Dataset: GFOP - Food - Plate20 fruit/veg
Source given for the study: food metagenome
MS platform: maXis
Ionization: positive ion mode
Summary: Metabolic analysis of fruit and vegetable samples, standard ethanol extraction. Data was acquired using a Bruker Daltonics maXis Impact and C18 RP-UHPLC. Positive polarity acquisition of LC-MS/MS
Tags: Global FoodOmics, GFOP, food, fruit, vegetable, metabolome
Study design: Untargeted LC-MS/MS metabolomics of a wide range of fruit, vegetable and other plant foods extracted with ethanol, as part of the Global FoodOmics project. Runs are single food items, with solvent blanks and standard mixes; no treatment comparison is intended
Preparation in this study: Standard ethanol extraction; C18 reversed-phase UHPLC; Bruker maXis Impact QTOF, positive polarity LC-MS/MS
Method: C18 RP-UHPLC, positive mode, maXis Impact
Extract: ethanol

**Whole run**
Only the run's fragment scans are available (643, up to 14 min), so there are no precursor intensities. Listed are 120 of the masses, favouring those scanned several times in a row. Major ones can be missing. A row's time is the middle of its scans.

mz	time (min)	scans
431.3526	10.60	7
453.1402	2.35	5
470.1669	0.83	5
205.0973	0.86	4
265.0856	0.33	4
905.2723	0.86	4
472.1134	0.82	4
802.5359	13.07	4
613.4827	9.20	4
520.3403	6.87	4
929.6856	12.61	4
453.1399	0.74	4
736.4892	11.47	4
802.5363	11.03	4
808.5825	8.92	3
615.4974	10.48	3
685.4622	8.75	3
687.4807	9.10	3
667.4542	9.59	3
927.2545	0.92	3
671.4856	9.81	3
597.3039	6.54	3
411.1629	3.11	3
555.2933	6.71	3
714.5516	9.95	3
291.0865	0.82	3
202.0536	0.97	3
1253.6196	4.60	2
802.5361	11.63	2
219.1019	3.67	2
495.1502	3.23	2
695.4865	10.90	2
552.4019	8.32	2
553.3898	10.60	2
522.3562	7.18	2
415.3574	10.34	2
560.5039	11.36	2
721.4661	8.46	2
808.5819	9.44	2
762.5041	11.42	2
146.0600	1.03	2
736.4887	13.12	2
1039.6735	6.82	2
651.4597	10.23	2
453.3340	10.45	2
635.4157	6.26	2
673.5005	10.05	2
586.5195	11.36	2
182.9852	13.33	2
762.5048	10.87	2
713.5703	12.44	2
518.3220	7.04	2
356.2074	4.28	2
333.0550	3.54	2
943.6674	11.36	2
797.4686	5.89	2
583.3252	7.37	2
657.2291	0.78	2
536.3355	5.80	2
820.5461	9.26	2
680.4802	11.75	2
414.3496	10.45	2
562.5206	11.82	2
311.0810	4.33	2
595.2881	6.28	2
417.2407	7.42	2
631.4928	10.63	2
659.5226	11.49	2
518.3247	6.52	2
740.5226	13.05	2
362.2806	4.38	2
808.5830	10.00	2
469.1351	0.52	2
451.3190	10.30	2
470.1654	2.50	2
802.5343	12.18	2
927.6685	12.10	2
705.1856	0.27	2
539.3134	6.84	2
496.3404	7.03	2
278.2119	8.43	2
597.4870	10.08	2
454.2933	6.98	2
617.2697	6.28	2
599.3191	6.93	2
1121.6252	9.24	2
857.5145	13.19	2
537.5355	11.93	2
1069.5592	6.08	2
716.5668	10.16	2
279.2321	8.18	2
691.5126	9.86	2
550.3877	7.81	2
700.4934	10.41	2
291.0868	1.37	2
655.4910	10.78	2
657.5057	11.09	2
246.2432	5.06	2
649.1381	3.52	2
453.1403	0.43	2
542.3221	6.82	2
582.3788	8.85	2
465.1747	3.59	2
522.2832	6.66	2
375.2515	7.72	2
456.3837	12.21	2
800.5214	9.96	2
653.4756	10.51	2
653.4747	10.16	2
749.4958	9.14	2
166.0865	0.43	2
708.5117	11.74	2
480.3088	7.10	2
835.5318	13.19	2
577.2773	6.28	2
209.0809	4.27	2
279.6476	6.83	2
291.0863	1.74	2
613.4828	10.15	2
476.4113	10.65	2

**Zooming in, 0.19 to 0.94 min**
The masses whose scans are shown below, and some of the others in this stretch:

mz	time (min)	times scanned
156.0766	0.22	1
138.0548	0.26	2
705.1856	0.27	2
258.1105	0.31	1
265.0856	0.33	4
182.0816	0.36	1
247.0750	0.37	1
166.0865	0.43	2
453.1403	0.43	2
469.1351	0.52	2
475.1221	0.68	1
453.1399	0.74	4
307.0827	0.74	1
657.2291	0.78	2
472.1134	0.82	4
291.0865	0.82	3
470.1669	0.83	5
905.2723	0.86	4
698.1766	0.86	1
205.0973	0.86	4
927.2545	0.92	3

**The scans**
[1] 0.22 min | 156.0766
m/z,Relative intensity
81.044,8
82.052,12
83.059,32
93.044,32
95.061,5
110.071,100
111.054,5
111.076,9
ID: Putatively histidine (C6H9N3O2, [M+H]+): C(N)(Cc1cnc[nH]1)C(=O)O. (Organic acids and derivatives / Carboxylic acids and derivatives).
Fragment ions:
m/z 110.071 C5H8N3+ histidine immonium
m/z 95.061 C5H7N2+
m/z 93.044 C5H5N2+
m/z 83.059 C4H7N2+
m/z 81.044 C4H5N2+

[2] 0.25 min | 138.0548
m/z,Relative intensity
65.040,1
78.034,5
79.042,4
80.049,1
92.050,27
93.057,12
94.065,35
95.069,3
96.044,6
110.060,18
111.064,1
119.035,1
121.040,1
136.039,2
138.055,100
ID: Ion formula C7H8NO2+; adduct and structure open. (p = 1.00). Likely class: Pyridines and derivatives.
Fragment ions:
m/z 138.055 precursor
m/z 110.060 C6H8NO+
m/z 96.044 C5H6NO+
m/z 94.065 C6H8N+
m/z 93.057 C6H7N+•
m/z 92.050 C6H6N+
m/z 79.042 C5H5N+•
m/z 78.034 C5H4N+

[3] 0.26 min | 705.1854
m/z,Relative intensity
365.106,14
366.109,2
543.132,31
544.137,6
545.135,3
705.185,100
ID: Tentative composition C27H38NaO20+. (p = 0.59).
Fragment ions:
m/z 705.185 precursor
m/z 543.132 C21H28NaO15+
m/z 365.106 C12H22NaO11+

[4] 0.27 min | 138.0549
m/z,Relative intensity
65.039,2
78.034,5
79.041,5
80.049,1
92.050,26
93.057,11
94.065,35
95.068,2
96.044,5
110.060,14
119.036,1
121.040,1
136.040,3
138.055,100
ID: Ion formula C7H8NO2+; adduct and structure open. (p = 1.00). Likely class: Pyridines and derivatives.
Fragment ions:
m/z 138.055 precursor
m/z 110.060 C6H8NO+
m/z 96.044 C5H6NO+
m/z 94.065 C6H8N+
m/z 93.057 C6H7N+•
m/z 92.050 C6H6N+
m/z 80.049 C5H6N+
m/z 79.041 C5H5N+•
m/z 78.034 C5H4N+
m/z 65.039 C5H5+

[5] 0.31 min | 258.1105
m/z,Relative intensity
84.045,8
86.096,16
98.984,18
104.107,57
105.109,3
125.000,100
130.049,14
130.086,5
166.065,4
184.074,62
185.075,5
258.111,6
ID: Level 3: C8H20NO6P | [M+H]+ | Glycero-3-phosphocholine or isomer | C[N+](C)(C)CCOP(=O)([O-])OCC(O)CO The spectrum does not separate it from LPE O-3:0 (CCCOCC(O)COP(=O)(O)OCCN). Belongs to Lipids and lipid-like molecules / Glycerophospholipids.
Fragment ions:
m/z 258.111 precursor
m/z 184.074 C5H15NO4P+
m/z 125.000 C2H6O4P+
m/z 104.107 C5H14NO+
m/z 98.984 H4O4P+
m/z 86.096 C5H12N+

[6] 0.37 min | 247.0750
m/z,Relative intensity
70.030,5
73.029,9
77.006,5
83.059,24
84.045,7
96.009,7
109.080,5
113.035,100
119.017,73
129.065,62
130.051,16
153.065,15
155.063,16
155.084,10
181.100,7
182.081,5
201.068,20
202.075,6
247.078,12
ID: Ion formula C9H15N2O4S+; adduct and structure open. This ion alone may not settle the call. (p = 0.98).
Fragment ions:
m/z 182.081 C9H12NO3+
m/z 155.063 C7H11N2S+
m/z 129.065 C5H9N2O2+
m/z 113.035 C4H5N2O2+
m/z 96.009 C4H2NO2+
m/z 77.006 C2H5OS+
m/z 73.029 C3H5O2+

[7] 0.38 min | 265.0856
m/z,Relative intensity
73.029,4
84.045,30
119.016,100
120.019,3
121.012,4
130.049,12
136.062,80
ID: [M+H]+ of C9H16N2O5S, probably Glutamyl-S-methylcysteine, CSCC(NC(=O)CCC(N)C(=O)O)C(=O)O. (p = 0.71). Likely class: Carboxylic acids and derivatives.
Structure candidates for C9H16N2O5S [M+H]+, most likely first:
Glutamyl-S-methylcysteine, CSCC(NC(=O)CCC(N)C(=O)O)C(=O)O: 71%
not listed: 29%
Fragment ions:
m/z 130.049 C5H8NO3+
m/z 119.016 C4H7O2S+
m/z 84.045 C4H6NO+

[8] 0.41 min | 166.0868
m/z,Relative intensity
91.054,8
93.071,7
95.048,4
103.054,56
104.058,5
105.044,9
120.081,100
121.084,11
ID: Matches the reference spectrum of Phenylalanine. Formula C9H11NO2, ion [M+H]+, structure c1ccc(CC(N)C(=O)O)cc1. Belongs to Carboxylic acids and derivatives.
Fragment ions:
m/z 120.081 C8H10N+ phenylalanine immonium
m/z 103.054 C8H7+
m/z 95.048 C6H7O+
m/z 93.071 C7H9+
m/z 91.054 C7H7+ benzyl/tropylium

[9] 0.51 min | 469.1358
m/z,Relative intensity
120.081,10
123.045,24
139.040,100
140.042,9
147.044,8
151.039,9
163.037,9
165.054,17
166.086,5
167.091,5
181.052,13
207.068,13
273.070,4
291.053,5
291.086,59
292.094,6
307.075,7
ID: Fragments with one fitting formula: 166.086 C9H12NO2+, 139.040 C7H7O3+, 123.045 C7H7O2+, 120.081 C8H10N+. Ranked ion formulas (unconfirmed): C22H21N4O8+, score 0.22. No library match.

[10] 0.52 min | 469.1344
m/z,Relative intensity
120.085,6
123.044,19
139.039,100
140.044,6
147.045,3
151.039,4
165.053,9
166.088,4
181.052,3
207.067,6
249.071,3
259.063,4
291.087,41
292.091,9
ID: C21H25O12+; most likely C21H24O12 as [M+H]+. No structure assigned. (p = 0.97). Likely class: Flavonoids.
Structure candidates for C21H24O12 [M+H]+, most likely first:
O=C(OC1Cc2c(O)cc(O)cc2OC1c1ccc(O)c(O)c1)C(O)C(O)C(O)C(O)CO (in silico): 14%
not listed: 86%
Fragment ions:
m/z 291.087 C15H15O6+
m/z 151.039 C8H7O3+
m/z 139.039 C7H7O3+
m/z 123.044 C7H7O2+

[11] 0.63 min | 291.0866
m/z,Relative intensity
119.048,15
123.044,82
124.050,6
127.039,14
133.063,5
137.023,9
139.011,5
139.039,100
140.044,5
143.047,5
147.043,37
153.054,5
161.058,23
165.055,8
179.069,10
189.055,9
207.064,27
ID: C15H14O6, seen as [M+H]+. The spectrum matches epicatechin, Oc1cc(O)c2c(c1)OC(c1ccc(O)c(O)c1)C(O)C2 (MSI level 2). The spectrum does not separate it from 3`,4,4`,5,7-Pentahydroxyflavan (Oc1cc(O)c2c(c1)OC(c1ccc(O)c(O)c1)CC2O). (Flavonoids).
Fragment ions:
m/z 207.064 C11H11O4+
m/z 189.055 C11H9O3+
m/z 165.055 C9H9O3+
m/z 153.054 C8H9O3+
m/z 139.039 C7H7O3+
m/z 137.023 C7H5O3+
m/z 127.039 C6H7O3+
m/z 123.044 C7H7O2+

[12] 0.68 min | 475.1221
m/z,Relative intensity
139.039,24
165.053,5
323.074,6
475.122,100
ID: C21H24NaO11+; most likely C21H24O11 as [M+Na]+. No structure assigned. (p = 0.93). Likely class: Flavonoids. This ion alone may not settle the call.
Fragment ions:
m/z 475.122 precursor
m/z 323.074 C13H16NaO8+
m/z 165.053 C7H10NaO3+
m/z 139.039 C7H7O3+

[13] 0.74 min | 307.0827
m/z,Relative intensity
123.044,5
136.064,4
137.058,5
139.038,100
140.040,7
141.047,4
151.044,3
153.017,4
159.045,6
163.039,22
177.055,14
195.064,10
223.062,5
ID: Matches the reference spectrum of Epigallocatechin. Formula C15H14O7, ion [M+H]+, structure Oc1cc(C2Oc3cc(O)cc(O)c3CC2O)cc(O)c1O. (Phenylpropanoids and polyketides > Flavonoids).
Fragment ions:
m/z 177.055 C10H9O3+
m/z 163.039 C9H7O3+
m/z 159.045 C10H7O2+
m/z 139.038 C7H7O3+
m/z 123.044 C7H7O2+

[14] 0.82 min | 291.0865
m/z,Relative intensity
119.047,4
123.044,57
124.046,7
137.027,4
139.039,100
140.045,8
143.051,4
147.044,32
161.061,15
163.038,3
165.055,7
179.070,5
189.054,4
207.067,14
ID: C15H14O6, seen as [M+H]+. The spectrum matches epicatechin, Oc1cc(O)c2c(c1)OC(c1ccc(O)c(O)c1)C(O)C2 (MSI level 2). Ambiguous: 3`,4,4`,5,7-Pentahydroxyflavan (Oc1cc(O)c2c(c1)OC(c1ccc(O)c(O)c1)CC2O) fits too. Class: Phenylpropanoids and polyketides / Flavonoids.
Fragment ions:
m/z 189.054 C11H9O3+
m/z 179.070 C10H11O3+
m/z 165.055 C9H9O3+
m/z 163.038 C9H7O3+
m/z 147.044 C9H7O2+
m/z 139.039 C7H7O3+
m/z 123.044 C7H7O2+

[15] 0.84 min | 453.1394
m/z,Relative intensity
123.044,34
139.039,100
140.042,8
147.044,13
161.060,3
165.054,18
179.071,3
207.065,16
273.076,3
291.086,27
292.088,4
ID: Elutes with scan 12, and together they fit one molecule, C21H24O11, as [M+Na]+ there and [M+H]+ here. [M+H]+ of C21H24O11; a weak lead is Catechin 7-O-glucopyranoside, OCC1OC(Oc2cc(O)c3c(c2)OC(c2ccc(O)c(O)c2)C(O)C3)C(O)C(O)C1O or something close to it. (p = 0.53). Likely class: Flavonoids.
Structure candidates for C21H24O11 [M+H]+, most likely first:
Catechin 7-O-glucopyranoside, OCC1OC(Oc2cc(O)c3c(c2)OC(c2ccc(O)c(O)c2)C(O)C3)C(O)C(O)C1O: 34%
Catechin-5-O-glucoside, OCC1OC(Oc2cc(O)cc3c2CC(O)C(c2ccc(O)c(O)c2)O3)C(O)C(O)C1O: 17%
Catechin 4'-O-glucopyranoside, OCC1OC(Oc2ccc(C3Oc4cc(O)cc(O)c4CC3O)cc2O)C(O)C(O)C1O: 7%
Catechin 3'-glucoside, OCC1OC(Oc2cc(C3Oc4cc(O)cc(O)c4CC3O)ccc2O)C(O)C(O)C1O: 5%
not listed: 37%
Fragment ions:
m/z 291.086 C15H15O6+
m/z 207.065 C11H11O4+
m/z 165.054 C9H9O3+
m/z 147.044 C9H7O2+
m/z 139.039 C7H7O3+
m/z 123.044 C7H7O2+

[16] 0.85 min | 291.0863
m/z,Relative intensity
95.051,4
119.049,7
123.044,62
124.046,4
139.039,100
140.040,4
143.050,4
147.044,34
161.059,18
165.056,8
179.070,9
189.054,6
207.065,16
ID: [M+H]+, C15H14O6, C1(O)Cc2c(O)cc(O)cc2OC1c1ccc(O)c(O)c1, epicatechin [level 2] Ambiguous: 3`,4,4`,5,7-Pentahydroxyflavan (Oc1cc(O)c2c(c1)OC(c1ccc(O)c(O)c1)CC2O) fits too. (Phenylpropanoids and polyketides > Flavonoids).
Fragment ions:
m/z 207.065 C11H11O4+
m/z 189.054 C11H9O3+
m/z 179.070 C10H11O3+
m/z 161.059 C10H9O2+
m/z 147.044 C9H7O2+
m/z 139.039 C7H7O3+
m/z 123.044 C7H7O2+
m/z 119.049 C8H7O+

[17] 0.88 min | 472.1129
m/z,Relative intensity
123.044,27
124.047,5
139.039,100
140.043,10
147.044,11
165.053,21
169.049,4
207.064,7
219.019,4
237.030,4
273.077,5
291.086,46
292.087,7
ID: Fragments with one fitting formula: 139.039 C7H7O3+, 123.044 C7H7O2+. No confident formula. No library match.

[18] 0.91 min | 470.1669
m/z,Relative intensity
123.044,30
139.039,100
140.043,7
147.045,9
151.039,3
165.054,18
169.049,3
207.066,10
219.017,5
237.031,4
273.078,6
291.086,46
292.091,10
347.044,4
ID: [M+NH4]+ of C21H24O11; a weak lead is Catechin 7-O-glucopyranoside, OCC1OC(Oc2cc(O)c3c(c2)OC(c2ccc(O)c(O)c2)C(O)C3)C(O)C(O)C1O or something close to it. (p = 0.53). Likely class: Flavonoids.
Structure candidates for C21H24O11 [M+NH4]+, most likely first:
Catechin 7-O-glucopyranoside, OCC1OC(Oc2cc(O)c3c(c2)OC(c2ccc(O)c(O)c2)C(O)C3)C(O)C(O)C1O: 31%
Catechin 3-O-glucose, OCC1OC(OC2Cc3c(O)cc(O)cc3OC2c2ccc(O)c(O)c2)C(O)C(O)C1O: 11%
Catechin-5-O-glucoside, OCC1OC(Oc2cc(O)cc3c2CC(O)C(c2ccc(O)c(O)c2)O3)C(O)C(O)C1O: 10%
Catechin 3'-glucoside, OCC1OC(Oc2cc(C3Oc4cc(O)cc(O)c4CC3O)ccc2O)C(O)C(O)C1O: 4%
Catechin 4'-O-glucopyranoside, OCC1OC(Oc2ccc(C3Oc4cc(O)cc(O)c4CC3O)cc2O)C(O)C(O)C1O: 4%
not listed: 40%
Fragment ions:
m/z 291.086 C15H15O6+
m/z 165.054 C9H9O3+
m/z 147.045 C9H7O2+
m/z 139.039 C7H7O3+
m/z 123.044 C7H7O2+

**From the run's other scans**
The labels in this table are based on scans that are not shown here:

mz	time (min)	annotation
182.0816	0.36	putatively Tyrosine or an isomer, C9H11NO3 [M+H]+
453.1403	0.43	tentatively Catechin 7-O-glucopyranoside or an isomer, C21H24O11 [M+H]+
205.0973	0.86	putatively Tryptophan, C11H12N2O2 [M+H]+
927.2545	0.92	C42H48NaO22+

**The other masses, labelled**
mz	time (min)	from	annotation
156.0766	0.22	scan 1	putatively histidine, C6H9N3O2 [M+H]+
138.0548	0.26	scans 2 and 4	C7H8NO2+
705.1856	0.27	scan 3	tentatively C27H38NaO20+
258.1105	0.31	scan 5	tentatively Glycero-3-phosphocholine or an isomer, C8H20NO6P [M+H]+
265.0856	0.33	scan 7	likely Glutamyl-S-methylcysteine, C9H16N2O5S [M+H]+
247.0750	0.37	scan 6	probably C9H15N2O4S+
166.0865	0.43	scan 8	putatively Phenylalanine, C9H11NO2 [M+H]+
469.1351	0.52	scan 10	probably C21H24O12 [M+H]+
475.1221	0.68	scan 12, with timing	probably [M+Na]+ of the molecule that gives 453.1399 (tentatively Catechin 7-O-glucopyranoside or an isomer)
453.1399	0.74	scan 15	tentatively Catechin 7-O-glucopyranoside or an isomer, C21H24O11 [M+H]+
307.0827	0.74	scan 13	putatively Epigallocatechin, C15H14O7 [M+H]+
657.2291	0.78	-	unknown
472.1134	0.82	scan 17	unknown
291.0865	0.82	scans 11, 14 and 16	putatively epicatechin or an isomer, C15H14O6 [M+H]+
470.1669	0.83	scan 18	tentatively Catechin 7-O-glucopyranoside or an isomer, C21H24O11 [M+NH4]+
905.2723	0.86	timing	probably [2M+H]+ of the molecule that gives 470.1669 (tentatively Catechin 7-O-glucopyranoside or an isomer)
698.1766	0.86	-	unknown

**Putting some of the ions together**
- At 0.74 min, 2 masses probably come from one molecule, tentatively Catechin 7-O-glucopyranoside or an isomer (C21H24O11): 453.1399 [M+H]+ and 475.1221 [M+Na]+.
- At 0.83 min, 2 masses probably come from one molecule, tentatively Catechin 7-O-glucopyranoside or an isomer (C21H24O11): 470.1669 [M+NH4]+ and 905.2723 [2M+H]+.